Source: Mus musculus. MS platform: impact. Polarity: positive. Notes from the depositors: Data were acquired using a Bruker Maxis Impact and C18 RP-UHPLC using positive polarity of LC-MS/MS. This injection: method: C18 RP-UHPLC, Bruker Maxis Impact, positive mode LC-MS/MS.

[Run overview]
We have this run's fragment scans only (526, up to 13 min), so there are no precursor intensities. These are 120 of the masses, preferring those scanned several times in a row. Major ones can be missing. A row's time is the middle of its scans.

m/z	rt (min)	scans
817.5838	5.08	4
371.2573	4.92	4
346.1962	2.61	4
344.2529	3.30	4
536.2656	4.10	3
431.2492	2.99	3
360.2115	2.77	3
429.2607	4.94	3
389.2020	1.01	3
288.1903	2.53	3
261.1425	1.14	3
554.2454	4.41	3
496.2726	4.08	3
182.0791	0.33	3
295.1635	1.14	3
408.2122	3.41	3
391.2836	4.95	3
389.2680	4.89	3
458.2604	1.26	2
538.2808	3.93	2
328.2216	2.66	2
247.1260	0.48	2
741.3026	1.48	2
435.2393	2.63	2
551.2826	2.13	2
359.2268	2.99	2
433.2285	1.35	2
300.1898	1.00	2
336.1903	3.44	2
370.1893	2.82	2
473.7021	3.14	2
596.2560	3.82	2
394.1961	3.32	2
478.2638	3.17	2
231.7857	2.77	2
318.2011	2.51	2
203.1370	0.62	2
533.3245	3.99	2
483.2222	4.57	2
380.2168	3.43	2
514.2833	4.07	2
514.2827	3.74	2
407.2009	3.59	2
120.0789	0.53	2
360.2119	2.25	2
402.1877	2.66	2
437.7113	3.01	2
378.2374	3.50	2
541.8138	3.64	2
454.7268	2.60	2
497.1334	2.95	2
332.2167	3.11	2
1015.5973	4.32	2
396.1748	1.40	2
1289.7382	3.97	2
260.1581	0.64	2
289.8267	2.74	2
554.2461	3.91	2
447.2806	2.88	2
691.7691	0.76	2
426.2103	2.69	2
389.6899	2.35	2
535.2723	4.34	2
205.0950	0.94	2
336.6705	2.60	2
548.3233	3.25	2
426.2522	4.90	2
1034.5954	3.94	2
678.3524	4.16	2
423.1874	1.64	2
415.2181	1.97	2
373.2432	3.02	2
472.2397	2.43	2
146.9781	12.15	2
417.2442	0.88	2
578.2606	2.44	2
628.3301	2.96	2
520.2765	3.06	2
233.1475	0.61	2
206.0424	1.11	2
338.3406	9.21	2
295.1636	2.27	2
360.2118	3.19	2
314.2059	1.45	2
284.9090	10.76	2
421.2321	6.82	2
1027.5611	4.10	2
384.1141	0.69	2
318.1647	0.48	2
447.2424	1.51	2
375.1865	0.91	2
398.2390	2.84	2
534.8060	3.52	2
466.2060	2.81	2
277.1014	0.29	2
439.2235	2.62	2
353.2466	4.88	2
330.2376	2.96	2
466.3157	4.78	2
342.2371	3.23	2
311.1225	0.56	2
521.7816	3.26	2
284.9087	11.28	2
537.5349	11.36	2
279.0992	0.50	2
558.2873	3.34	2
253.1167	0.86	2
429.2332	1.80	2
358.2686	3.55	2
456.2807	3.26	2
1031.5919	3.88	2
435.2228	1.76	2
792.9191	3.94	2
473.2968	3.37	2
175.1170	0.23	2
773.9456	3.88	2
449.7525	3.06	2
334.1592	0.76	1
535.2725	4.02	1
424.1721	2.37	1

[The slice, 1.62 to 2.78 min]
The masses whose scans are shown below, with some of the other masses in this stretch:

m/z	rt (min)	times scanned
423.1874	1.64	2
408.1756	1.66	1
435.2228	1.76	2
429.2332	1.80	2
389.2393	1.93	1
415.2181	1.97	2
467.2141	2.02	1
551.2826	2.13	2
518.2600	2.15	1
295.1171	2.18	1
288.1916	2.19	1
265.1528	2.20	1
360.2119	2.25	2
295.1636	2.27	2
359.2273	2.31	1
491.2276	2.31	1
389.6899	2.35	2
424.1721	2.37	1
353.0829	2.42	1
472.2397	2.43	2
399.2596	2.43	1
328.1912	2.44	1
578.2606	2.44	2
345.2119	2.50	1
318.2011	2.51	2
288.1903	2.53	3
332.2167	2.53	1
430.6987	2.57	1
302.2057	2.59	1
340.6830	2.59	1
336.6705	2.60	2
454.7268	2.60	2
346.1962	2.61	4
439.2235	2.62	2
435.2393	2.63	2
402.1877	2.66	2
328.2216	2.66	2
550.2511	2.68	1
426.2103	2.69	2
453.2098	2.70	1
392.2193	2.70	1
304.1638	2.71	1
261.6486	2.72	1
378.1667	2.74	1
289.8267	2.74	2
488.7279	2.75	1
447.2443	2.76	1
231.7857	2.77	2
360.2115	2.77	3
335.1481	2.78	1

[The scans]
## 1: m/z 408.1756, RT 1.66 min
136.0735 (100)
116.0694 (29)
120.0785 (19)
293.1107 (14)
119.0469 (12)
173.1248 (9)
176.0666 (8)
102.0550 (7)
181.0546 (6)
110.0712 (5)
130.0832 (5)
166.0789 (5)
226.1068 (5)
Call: [M+H]+ of C19H25N3O7; a weak lead is Tyr-Glu-Pro, NC(Cc1ccc(O)cc1)C(=O)NC(CCC(=O)O)C(=O)N1CCCC1C(=O)O or something close to it.
Ranked candidates for C19H25N3O7 [M+H]+:
  Tyr-Glu-Pro, NC(Cc1ccc(O)cc1)C(=O)NC(CCC(=O)O)C(=O)N1CCCC1C(=O)O: 23%
  not listed: 77%
Peak assignments:
  293.1107: C14H17N2O5+ loss of C5H9NO2
  226.1068: C11H16NO4+ loss of C8H10N2O3
  136.0735: C8H10NO+
  116.0694: C5H10NO2+
  102.0550: C4H8NO2+

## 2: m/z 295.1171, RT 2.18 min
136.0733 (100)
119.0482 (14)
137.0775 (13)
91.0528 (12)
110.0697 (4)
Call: Ion formula probably C15H19O6+. The call may need more than this one scan.

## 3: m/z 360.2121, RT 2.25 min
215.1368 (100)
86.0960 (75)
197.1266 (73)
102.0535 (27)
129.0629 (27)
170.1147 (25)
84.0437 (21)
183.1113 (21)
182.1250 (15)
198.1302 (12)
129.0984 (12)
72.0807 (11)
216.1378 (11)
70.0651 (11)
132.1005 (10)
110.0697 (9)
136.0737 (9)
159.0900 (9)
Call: [M+H]+ of C16H29N3O6; a weak lead is Glu-Ile-Val, CCC(C)C(NC(=O)C(N)CCC(=O)O)C(=O)NC(C(=O)O)C(C)C or something close to it. Class: Polypeptides.
Ranked candidates for C16H29N3O6 [M+H]+:
  Glu-Ile-Val, CCC(C)C(NC(=O)C(N)CCC(=O)O)C(=O)NC(C(=O)O)C(C)C: 34%
  Glu-Leu-Val, CC(C)CC(NC(=O)C(N)CCC(=O)O)C(=O)NC(C(=O)O)C(C)C: 9%
  not listed: 57%
Peak assignments:
  215.1368: C10H19N2O3+ loss of C6H11NO3
  197.1266: C10H17N2O2+ loss of C6H13NO4
  183.1113: C9H15N2O2+ loss of C7H15NO4
  170.1147: C9H16NO2+ loss of C7H14N2O4
  159.0900: C10H11N2+
  136.0737: C8H10NO+
  132.1005: C6H14NO2+
  110.0697: C5H8N3+
  102.0535: C4H8NO2+
  86.0960: C5H12N+
  84.0437: C4H6NO+
  72.0807: C4H10N+
  70.0651: C4H8N+

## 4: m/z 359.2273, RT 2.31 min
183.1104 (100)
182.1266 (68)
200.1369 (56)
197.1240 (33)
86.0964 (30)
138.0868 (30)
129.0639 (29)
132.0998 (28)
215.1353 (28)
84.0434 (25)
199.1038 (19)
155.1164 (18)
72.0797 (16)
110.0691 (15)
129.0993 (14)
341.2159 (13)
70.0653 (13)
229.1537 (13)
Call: [M+H]+ of C16H30N4O5; a weak lead is Gln-Val-Leu, CC(C)CC(NC(=O)C(NC(=O)C(N)CCC(N)=O)C(C)C)C(=O)O or something close to it.
Ranked candidates for C16H30N4O5 [M+H]+:
  Gln-Val-Leu, CC(C)CC(NC(=O)C(NC(=O)C(N)CCC(N)=O)C(C)C)C(=O)O: 37%
  Gln-Val-Ile, CCC(C)C(NC(=O)C(NC(=O)C(N)CCC(N)=O)C(C)C)C(=O)O: 11%
  not listed: 52%
Peak assignments:
  341.2159: C16H29N4O4+ loss of H2O
  229.1537: C11H21N2O3+ loss of C5H10N2O2
  215.1353: C10H19N2O3+ loss of C6H12N2O2
  200.1369: C9H18N3O2+ loss of C7H13NO3
  197.1240: C5H17N4O4+ loss of C11H14O
  183.1104: C9H15N2O2+ loss of C7H16N2O3
  182.1266: C9H16N3O+ loss of C7H15NO4
  155.1164: C8H15N2O+
  138.0868: C3H12N3O3+
  132.0998: C6H14NO2+
  129.0639: C5H9N2O2+
  110.0691: C5H8N3+
  86.0964: C5H12N+
  84.0434: C4H6NO+
  72.0797: C4H10N+
  70.0653: C4H8N+

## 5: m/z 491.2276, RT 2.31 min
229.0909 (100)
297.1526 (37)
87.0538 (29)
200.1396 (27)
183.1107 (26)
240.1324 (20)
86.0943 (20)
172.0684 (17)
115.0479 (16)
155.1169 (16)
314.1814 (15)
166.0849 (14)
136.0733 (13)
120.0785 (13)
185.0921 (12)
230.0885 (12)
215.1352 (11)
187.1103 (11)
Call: Likely formula C19H34N6O7S ([M+H]+, ion C19H35N6O7S+).
Peak assignments:
  297.1526: C13H21N4O4+ loss of C6H14N2O3S
  240.1324: C11H18N3O3+
  229.0909: C8H13N4O4+
  187.1103: C13H15O+
  185.0921: C11H11N3+•
  183.1107: C9H15N2O2+
  166.0849: C9H12NO2+
  155.1169: C8H15N2O+
  87.0538: C3H7N2O+
  86.0943: C5H12N+

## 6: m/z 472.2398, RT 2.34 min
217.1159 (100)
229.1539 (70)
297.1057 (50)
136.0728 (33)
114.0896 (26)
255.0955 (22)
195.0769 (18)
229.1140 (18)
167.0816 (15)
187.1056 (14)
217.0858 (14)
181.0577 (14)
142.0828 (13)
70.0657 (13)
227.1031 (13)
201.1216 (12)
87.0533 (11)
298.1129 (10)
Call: Likely formula C20H33N5O8 ([M+H]+, ion C20H34N5O8+).
Ranked candidates for C20H33N5O8 [M+H]+:
  CC(=O)NC(C(=O)NC(CC(N)=O)C(=O)N1CCCC1C(=O)NC(C(=O)O)C(C)O)C(C)C (in silico): 17%
  not listed: 83%
Peak assignments:
  298.1129: C11H16N5O5+ loss of C9H18O3
  297.1057: C13H17N2O6+ loss of C7H17N3O2
  255.0955: C11H15N2O5+
  229.1539: C11H21N2O3+
  229.1140: C8H15N5O3+•
  217.1159: C9H17N2O4+
  217.0858: C16H11N+•
  201.1216: C9H17N2O3+
  195.0769: C12H9N3+•
  187.1056: C8H15N2O3+
  114.0896: C6H12NO+
  70.0657: C4H8N+

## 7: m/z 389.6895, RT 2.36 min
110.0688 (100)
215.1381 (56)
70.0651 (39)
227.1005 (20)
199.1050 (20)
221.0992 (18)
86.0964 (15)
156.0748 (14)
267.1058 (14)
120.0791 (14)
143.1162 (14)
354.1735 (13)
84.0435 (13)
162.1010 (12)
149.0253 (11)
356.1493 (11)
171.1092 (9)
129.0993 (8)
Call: Fragments with one fitting formula: 86.0964 C5H12N+, 84.0435 C4H6NO+, 70.0651 C4H8N+. Possible markers: 86.0964 (leucine or isoleucine immonium), 70.0651 (proline immonium). No formula scored well. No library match.

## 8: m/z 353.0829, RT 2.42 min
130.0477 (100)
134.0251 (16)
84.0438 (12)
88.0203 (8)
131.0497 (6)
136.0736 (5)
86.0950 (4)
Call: Ion formula probably C12H21N2O6S2+.
Ranked candidates for C12H20N2O6S2 [M+H]+:
  CSCSCC(NC(=O)CCC(NC(C)=O)C(=O)O)C(=O)O (in silico): 10%
  not listed: 90%
Peak assignments:
  136.0736: C8H10NO+
  134.0251: C4H8NO2S+
  130.0477: C5H8NO3+
  88.0203: C3H6NS+
  86.0950: C5H12N+
  84.0438: C4H6NO+

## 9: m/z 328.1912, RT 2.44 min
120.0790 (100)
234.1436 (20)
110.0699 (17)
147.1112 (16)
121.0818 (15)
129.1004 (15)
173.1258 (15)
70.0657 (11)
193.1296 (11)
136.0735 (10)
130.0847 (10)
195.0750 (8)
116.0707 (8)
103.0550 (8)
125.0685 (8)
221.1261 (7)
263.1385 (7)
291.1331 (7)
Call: Ion formula probably C20H26NO3+. The call may need more than this one scan.

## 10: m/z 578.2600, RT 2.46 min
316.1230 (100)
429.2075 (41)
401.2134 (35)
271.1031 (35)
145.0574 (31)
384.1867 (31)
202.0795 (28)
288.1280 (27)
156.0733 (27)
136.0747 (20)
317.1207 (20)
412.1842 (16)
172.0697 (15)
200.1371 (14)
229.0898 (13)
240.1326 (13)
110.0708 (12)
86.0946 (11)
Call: Likely formula C22H39N7O9S ([M+H]+, ion C22H40N7O9S+). Class: Polypeptides. This scan alone may not settle the call.
Peak assignments:
  240.1326: C11H18N3O3+
  202.0795: C7H12N3O4+
  200.1371: C9H18N3O2+
  172.0697: C6H10N3O3+
  136.0747: C8H10NO+
  110.0708: C5H8N3+
  86.0946: C5H12N+

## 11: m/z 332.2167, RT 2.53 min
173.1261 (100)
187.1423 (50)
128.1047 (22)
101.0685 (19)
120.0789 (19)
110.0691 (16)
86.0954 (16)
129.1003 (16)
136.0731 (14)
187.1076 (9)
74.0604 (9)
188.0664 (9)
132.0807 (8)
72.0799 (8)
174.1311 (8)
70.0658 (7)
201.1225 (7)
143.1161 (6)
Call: Likely formula C15H29N3O5 ([M+H]+, ion C15H30N3O5+).
Ranked candidates for C15H29N3O5 [M+H]+:
  Thr-Val-Ile, CCC(C)C(NC(=O)C(NC(=O)C(N)C(C)O)C(C)C)C(=O)O: 19%
  Thr-Val-Leu, CC(C)CC(NC(=O)C(NC(=O)C(N)C(C)O)C(C)C)C(=O)O: 17%
  not listed: 64%
Peak assignments:
  201.1225: C9H17N2O3+ loss of C6H13NO2
  187.1423: C9H19N2O2+ loss of C6H11NO3
  173.1261: C8H17N2O2+ loss of C7H13NO3
  143.1161: C7H15N2O+ loss of C8H15NO4
  136.0731: C8H10NO+
  132.0807: C9H10N+
  129.1003: C6H13N2O+
  128.1047: C7H14NO+
  110.0691: C5H8N3+
  86.0954: C5H12N+
  74.0604: C3H8NO+
  72.0799: C4H10N+

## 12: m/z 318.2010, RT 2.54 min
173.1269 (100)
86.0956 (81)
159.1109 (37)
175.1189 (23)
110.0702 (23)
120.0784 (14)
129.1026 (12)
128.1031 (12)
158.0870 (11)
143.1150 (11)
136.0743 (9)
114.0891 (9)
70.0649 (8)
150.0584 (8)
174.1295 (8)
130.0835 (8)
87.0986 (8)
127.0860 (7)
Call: Likely formula C14H27N3O5 ([M+H]+, ion C14H28N3O5+).
Ranked candidates for C14H27N3O5 [M+H]+:
  Ser-Ile-Val, CCC(C)C(NC(=O)C(N)CO)C(=O)NC(C(=O)O)C(C)C: 10%
  Ser-Leu-Val, CC(C)CC(NC(=O)C(N)CO)C(=O)NC(C(=O)O)C(C)C: 6%
  Ser-Val-Ile, CCC(C)C(NC(=O)C(NC(=O)C(N)CO)C(C)C)C(=O)O: 4%
  not listed: 80%
Peak assignments:
  173.1269: C8H17N2O2+ loss of C6H11NO3
  159.1109: C7H15N2O2+ loss of C7H13NO3
  136.0743: C8H10NO+
  127.0860: C6H11N2O+ loss of C8H17NO4
  114.0891: C6H12NO+
  110.0702: C5H8N3+
  86.0956: C5H12N+
  70.0649: C4H8N+

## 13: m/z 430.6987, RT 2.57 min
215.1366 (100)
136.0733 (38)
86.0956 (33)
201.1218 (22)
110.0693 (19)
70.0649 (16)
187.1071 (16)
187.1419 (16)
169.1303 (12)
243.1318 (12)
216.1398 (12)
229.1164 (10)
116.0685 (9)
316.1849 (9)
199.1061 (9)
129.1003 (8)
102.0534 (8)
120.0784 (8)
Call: Fragments with one fitting formula: 116.0685 C5H10NO2+, 102.0534 C4H8NO2+, 86.0956 C5H12N+, 70.0649 C4H8N+. Possible markers: 86.0956 (leucine or isoleucine immonium), 70.0649 (proline immonium). No formula scored well. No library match.

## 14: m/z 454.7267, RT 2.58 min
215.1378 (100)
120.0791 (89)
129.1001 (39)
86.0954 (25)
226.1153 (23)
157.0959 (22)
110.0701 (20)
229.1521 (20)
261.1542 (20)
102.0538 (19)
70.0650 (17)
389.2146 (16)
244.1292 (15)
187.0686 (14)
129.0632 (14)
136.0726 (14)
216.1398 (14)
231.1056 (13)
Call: Fragments with one fitting formula: 102.0538 C4H8NO2+, 86.0954 C5H12N+, 70.0650 C4H8N+. Possible markers: 86.0954 (leucine or isoleucine immonium), 70.0650 (proline immonium). No formula scored well. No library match.

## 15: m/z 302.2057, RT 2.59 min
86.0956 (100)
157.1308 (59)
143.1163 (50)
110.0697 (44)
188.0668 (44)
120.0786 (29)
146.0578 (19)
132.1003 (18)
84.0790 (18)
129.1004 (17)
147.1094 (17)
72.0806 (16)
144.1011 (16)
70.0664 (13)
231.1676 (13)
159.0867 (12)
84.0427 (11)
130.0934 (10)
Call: Ion formula probably C14H28N3O4+.
Ranked candidates for C14H27N3O4 [M+H]+:
  Gly-Ile-Ile, CCC(C)C(NC(=O)C(NC(=O)CN)C(C)CC)C(=O)O: 15%
  Ala-Val-Ile, CCC(C)C(NC(=O)C(NC(=O)C(C)N)C(C)C)C(=O)O: 5%
  Gly-Ile-Leu, CCC(C)C(NC(=O)CN)C(=O)NC(CC(C)C)C(=O)O: 4%
  Ala-Ile-Val, CCC(C)C(NC(=O)C(C)N)C(=O)NC(C(=O)O)C(C)C: 4%
  not listed: 72%
Peak assignments:
  231.1676: C11H23N2O3+ loss of C3H5NO
  157.1308: C8H17N2O+ loss of C6H11NO3
  146.0578: C9H8NO+
  144.1011: C7H14NO2+ loss of C7H14N2O2
  143.1163: C7H15N2O+ loss of C7H13NO3
  132.1003: C6H14NO2+ loss of C8H14N2O2
  129.1004: C6H13N2O+ loss of C8H15NO3
  110.0697: C5H8N3+ loss of C9H20O4
  86.0956: C5H12N+
  84.0790: C5H10N+
  84.0427: C4H6NO+
  72.0806: C4H10N+

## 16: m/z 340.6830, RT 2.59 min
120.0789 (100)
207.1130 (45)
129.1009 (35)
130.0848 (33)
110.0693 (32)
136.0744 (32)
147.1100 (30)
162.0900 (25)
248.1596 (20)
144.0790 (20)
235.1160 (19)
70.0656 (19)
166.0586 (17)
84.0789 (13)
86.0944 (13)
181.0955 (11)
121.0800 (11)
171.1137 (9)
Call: Fragments with one fitting formula: 86.0944 C5H12N+, 84.0789 C5H10N+, 70.0656 C4H8N+. Possible markers: 70.0656 (proline immonium). No formula scored well. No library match.

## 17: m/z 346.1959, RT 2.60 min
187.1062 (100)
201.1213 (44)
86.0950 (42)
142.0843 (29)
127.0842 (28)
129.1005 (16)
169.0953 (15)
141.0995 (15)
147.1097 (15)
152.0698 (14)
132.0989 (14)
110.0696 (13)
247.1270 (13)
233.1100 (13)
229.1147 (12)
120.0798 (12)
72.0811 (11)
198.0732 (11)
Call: [M+H]+ of C15H27N3O6; a weak lead is Leu-Asp-Val, CC(C)CC(N)C(=O)NC(CC(=O)O)C(=O)NC(C(=O)O)C(C)C or something close to it.
Peak assignments:
  247.1270: C10H19N2O5+ loss of C5H9NO
  233.1100: C9H17N2O5+ loss of C6H11NO
  229.1147: C10H17N2O4+ loss of C5H11NO2
  201.1213: C9H17N2O3+ loss of C6H11NO3
  198.0732: C9H12NO4+ loss of C6H16N2O2
  187.1062: C8H15N2O3+ loss of C7H13NO3
  169.0953: C8H13N2O2+ loss of C7H15NO4
  152.0698: C8H10NO2+ loss of C7H18N2O4
  142.0843: C7H12NO2+
  129.1005: C6H13N2O+
  127.0842: C6H11N2O+
  110.0696: C5H8N3+
  86.0950: C5H12N+
  72.0811: C4H10N+

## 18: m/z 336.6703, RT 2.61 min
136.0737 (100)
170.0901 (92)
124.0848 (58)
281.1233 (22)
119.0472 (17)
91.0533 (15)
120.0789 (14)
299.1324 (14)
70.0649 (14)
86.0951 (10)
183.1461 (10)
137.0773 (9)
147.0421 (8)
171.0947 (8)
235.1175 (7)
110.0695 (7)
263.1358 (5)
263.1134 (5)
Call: Fragments with one fitting formula: 91.0533 C7H7+, 86.0951 C5H12N+, 70.0649 C4H8N+. No formula scored well. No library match.

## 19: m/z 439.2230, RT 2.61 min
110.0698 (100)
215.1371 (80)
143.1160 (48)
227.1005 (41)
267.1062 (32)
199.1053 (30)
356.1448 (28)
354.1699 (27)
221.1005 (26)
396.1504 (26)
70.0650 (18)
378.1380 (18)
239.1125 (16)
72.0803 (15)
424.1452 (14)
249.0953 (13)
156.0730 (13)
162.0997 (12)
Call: Fragments with one fitting formula: 72.0803 C4H10N+, 70.0650 C4H8N+. Possible markers: 70.0650 (proline immonium). No formula scored well. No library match.

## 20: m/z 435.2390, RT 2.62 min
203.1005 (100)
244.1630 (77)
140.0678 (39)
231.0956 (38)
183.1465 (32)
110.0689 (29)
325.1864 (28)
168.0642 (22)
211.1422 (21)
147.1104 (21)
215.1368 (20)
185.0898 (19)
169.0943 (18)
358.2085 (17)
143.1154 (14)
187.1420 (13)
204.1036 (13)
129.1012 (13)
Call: Reads as magnesium adduct ion (MgC15H38N3O8Na+).

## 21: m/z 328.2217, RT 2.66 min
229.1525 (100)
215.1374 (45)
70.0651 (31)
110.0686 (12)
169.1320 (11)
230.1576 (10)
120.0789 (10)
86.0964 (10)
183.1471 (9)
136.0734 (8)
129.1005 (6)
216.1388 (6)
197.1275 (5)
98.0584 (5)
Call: [M+H]+ of C16H29N3O4; a weak lead is CCC(C)C(NC(=O)C1CCCN1C(=O)C(N)C(C)C)C(=O)O or something close to it.
Ranked candidates for C16H29N3O4 [M+H]+:
  CCC(C)C(NC(=O)C1CCCN1C(=O)C(N)C(C)C)C(=O)O: 32%
  Diprotin B, CC(C)CC(NC(=O)C1CCCN1C(=O)C(N)C(C)C)C(=O)O: 21%
  Ile-Pro-Val, CCC(C)C(N)C(=O)N1CCCC1C(=O)NC(C(=O)O)C(C)C: 4%
  not listed: 43%
Peak assignments:
  229.1525: C11H21N2O3+ loss of C5H9NO
  215.1374: C10H19N2O3+ loss of C6H11NO
  197.1275: C10H17N2O2+ loss of C6H13NO2
  183.1471: C10H19N2O+ loss of C6H11NO3
  169.1320: C9H17N2O+ loss of C7H13NO3
  136.0734: C8H10NO+ loss of C8H20N2O3
  129.1005: C6H13N2O+ loss of C10H17NO3
  98.0584: C5H8NO+
  86.0964: C5H12N+
  70.0651: C4H8N+

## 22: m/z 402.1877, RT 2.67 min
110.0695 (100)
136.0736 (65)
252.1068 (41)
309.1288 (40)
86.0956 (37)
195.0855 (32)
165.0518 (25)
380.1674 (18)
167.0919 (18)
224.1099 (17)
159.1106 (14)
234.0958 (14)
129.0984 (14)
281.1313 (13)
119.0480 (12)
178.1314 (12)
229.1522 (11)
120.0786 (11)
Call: Fragments with one fitting formula: 86.0956 C5H12N+. Possible markers: 86.0956 (leucine or isoleucine immonium). No formula scored well. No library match.

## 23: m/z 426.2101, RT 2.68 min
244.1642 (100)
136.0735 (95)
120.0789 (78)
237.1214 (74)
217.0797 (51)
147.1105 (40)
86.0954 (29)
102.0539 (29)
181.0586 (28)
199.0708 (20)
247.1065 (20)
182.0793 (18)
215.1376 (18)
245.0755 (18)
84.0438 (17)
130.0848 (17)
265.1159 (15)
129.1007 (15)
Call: Fragments with one fitting formula: 147.1105 C6H15N2O2+, 102.0539 C4H8NO2+, 86.0954 C5H12N+, 84.0438 C4H6NO+. Possible markers: 86.0954 (leucine or isoleucine immonium), 84.0438 (glutamate or glutamine fragment). No formula scored well. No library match.

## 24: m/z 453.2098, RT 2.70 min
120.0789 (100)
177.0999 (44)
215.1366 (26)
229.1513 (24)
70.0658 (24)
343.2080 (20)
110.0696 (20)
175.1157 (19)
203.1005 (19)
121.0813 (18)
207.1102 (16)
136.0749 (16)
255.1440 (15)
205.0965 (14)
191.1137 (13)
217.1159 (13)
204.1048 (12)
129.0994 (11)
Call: Fragments with one fitting formula: 136.0749 C8H10NO+. Possible markers: 136.0749 (tyrosine immonium). No formula scored well. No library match.

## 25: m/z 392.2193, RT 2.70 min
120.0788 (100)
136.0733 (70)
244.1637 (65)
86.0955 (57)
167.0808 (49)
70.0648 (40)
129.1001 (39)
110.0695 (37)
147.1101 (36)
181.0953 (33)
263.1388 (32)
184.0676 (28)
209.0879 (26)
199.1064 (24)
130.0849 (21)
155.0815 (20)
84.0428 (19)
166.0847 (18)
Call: [M+H]+ of C20H29N3O5; a weak lead is Ile-Pro-Tyr, CCC(C)C(N)C(=O)N1CCCC1C(=O)NC(Cc1ccc(O)cc1)C(=O)O or something close to it. This scan alone may not settle the call.
Ranked candidates for C20H29N3O5 [M+H]+:
  Ile-Pro-Tyr, CCC(C)C(N)C(=O)N1CCCC1C(=O)NC(Cc1ccc(O)cc1)C(=O)O: 9%
  Leu-Pro-Tyr, CC(C)CC(N)C(=O)N1CCCC1C(=O)NC(Cc1ccc(O)cc1)C(=O)O: 3%
  not listed: 88%
Peak assignments:
  244.1637: C11H22N3O3+ loss of C9H8O2
  199.1064: C9H15N2O3+ loss of C11H15NO2
  181.0953: C9H13N2O2+
  167.0808: C8H11N2O2+
  166.0847: C9H12NO2+
  136.0733: C8H10NO+
  130.0849: C6H12NO2+
  129.1001: C6H13N2O+
  110.0695: C5H8N3+
  86.0955: C5H12N+
  84.0428: C4H6NO+
  70.0648: C4H8N+

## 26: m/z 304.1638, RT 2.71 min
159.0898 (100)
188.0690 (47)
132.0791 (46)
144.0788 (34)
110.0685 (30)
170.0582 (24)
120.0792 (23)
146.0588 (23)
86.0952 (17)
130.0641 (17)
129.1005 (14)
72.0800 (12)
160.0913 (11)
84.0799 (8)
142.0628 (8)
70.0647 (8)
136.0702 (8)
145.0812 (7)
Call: [M+H]+ of C16H21N3O3; a weak lead is tryptophylvaline, CC(C)C(NC(=O)C(N)Cc1c[nH]c2ccccc12)C(=O)O or something close to it. Class: Carboxylic acids and derivatives. This scan alone may not settle the call.
Peak assignments:
  188.0690: C11H10NO2+ loss of C5H12N2O
  170.0582: C11H8NO+ loss of C5H14N2O2
  159.0898: C10H11N2+ loss of C6H11NO3
  146.0588: C9H8NO+ loss of C7H14N2O2
  144.0788: C10H10N+ loss of C6H12N2O3
  142.0628: C10H8N+ loss of C6H14N2O3
  136.0702: C3H10N3O3+ loss of C13H12
  132.0791: C9H10N+ loss of C7H12N2O3
  130.0641: C9H8N+ loss of C7H14N2O3
  129.1005: C6H13N2O+ loss of C10H9NO2
  86.0952: C5H12N+
  84.0799: C5H10N+
  72.0800: C4H10N+
  70.0647: C4H8N+

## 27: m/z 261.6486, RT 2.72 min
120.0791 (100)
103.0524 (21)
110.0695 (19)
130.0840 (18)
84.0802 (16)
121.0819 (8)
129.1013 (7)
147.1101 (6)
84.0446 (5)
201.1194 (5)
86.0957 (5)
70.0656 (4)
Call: No formula scored well. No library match.

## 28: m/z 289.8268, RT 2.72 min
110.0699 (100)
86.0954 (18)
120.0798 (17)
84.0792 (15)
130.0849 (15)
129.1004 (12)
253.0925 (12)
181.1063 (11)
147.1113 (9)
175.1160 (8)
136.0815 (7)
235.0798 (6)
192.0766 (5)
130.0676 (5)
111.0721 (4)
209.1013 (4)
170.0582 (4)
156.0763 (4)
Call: Fragments with one fitting formula: 86.0954 C5H12N+, 84.0792 C5H10N+. Possible markers: 86.0954 (leucine or isoleucine immonium), 84.0792 (lysine or pipecolate immonium). No formula scored well. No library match.

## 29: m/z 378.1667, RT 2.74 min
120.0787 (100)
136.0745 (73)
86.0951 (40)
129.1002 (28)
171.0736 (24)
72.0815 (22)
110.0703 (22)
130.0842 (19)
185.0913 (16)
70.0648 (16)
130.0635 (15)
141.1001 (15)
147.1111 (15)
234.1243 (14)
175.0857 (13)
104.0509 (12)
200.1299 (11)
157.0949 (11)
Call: Likely formula C18H23N3O6 ([M+H]+, ion C18H24N3O6+). This scan alone may not settle the call.
Ranked candidates for C18H23N3O6 [M+H]+:
  Asp-Pro-Phe, NC(CC(=O)O)C(=O)N1CCCC1C(=O)NC(Cc1ccccc1)C(=O)O: 38%
  not listed: 62%
Peak assignments:
  234.1243: C17H16N+
  200.1299: C13H16N2+•
  185.0913: C8H13N2O3+ loss of C10H11NO3
  175.0857: C10H11N2O+
  171.0736: C7H11N2O3+
  157.0949: C7H13N2O2+
  147.1111: C6H15N2O2+
  141.1001: C7H13N2O+
  136.0745: C8H10NO+
  130.0842: C6H12NO2+
  130.0635: C9H8N+
  129.1002: C6H13N2O+
  110.0703: C5H8N3+
  86.0951: C5H12N+
  70.0648: C4H8N+

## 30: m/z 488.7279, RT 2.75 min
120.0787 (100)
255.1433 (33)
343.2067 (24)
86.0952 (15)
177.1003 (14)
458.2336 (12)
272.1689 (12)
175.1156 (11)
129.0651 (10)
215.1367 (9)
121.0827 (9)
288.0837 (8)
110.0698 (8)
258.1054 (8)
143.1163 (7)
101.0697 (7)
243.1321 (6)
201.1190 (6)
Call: Fragments with one fitting formula: 101.0697 C4H9N2O+, 86.0952 C5H12N+. No formula scored well. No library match.

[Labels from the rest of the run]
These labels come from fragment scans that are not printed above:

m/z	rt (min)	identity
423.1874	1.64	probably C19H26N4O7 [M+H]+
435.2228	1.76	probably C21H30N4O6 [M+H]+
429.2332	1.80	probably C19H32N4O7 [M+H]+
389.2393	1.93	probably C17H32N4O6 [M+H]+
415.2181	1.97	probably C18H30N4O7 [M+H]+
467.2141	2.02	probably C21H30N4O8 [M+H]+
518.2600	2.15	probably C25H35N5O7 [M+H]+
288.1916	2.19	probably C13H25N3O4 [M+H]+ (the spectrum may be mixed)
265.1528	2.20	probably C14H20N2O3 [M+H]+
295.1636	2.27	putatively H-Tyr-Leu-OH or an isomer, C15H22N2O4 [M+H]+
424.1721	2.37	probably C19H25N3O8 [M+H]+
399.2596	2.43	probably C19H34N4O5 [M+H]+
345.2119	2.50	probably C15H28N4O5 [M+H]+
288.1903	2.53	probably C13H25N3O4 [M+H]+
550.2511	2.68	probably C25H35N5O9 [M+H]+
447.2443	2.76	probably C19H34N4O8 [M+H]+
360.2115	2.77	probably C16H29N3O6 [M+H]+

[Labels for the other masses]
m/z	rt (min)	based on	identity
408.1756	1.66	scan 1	tentatively Tyr-Glu-Pro or an isomer, C19H25N3O7 [M+H]+
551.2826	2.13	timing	probably [2M+Na]+ of the molecule that gives 265.1528 (C14H20N2O3)
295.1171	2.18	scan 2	tentatively C15H19O6+
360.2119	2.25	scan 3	tentatively Glu-Ile-Val or an isomer, C16H29N3O6 [M+H]+
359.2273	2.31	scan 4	tentatively Gln-Val-Leu or an isomer, C16H30N4O5 [M+H]+
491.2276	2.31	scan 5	probably C19H34N6O7S [M+H]+
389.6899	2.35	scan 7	unknown
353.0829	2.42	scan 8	tentatively C12H21N2O6S2+
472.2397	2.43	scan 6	probably C20H33N5O8 [M+H]+
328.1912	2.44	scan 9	tentatively C20H26NO3+
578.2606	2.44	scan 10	probably C22H39N7O9S [M+H]+
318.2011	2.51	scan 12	probably C14H27N3O5 [M+H]+
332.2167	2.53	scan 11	probably C15H29N3O5 [M+H]+
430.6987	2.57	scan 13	unknown
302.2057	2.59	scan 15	tentatively C14H28N3O4+
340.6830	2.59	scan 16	unknown
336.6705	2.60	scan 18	unknown
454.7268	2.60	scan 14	unknown
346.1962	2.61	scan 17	tentatively Leu-Asp-Val or an isomer, C15H27N3O6 [M+H]+
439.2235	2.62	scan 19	unknown
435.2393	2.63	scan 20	probably a magnesium adduct ion
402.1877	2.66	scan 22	unknown
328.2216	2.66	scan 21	tentatively CCC(C)C(NC(=O)C1CCCN1C(=O)C(N)C(C)C)C(=O)O or an isomer, C16H29N3O4 [M+H]+
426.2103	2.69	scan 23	unknown
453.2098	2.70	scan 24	unknown
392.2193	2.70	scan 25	tentatively Ile-Pro-Tyr or an isomer, C20H29N3O5 [M+H]+
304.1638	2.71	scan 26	tentatively tryptophylvaline or an isomer, C16H21N3O3 [M+H]+
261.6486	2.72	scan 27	unknown
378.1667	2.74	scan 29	probably C18H23N3O6 [M+H]+
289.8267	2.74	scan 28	unknown
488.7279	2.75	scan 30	unknown
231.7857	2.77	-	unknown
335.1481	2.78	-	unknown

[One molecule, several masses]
- At 2.20 min, 2 masses probably come from one molecule, C14H20N2O3: 265.1528 [M+H]+ and 551.2826 [2M+Na]+.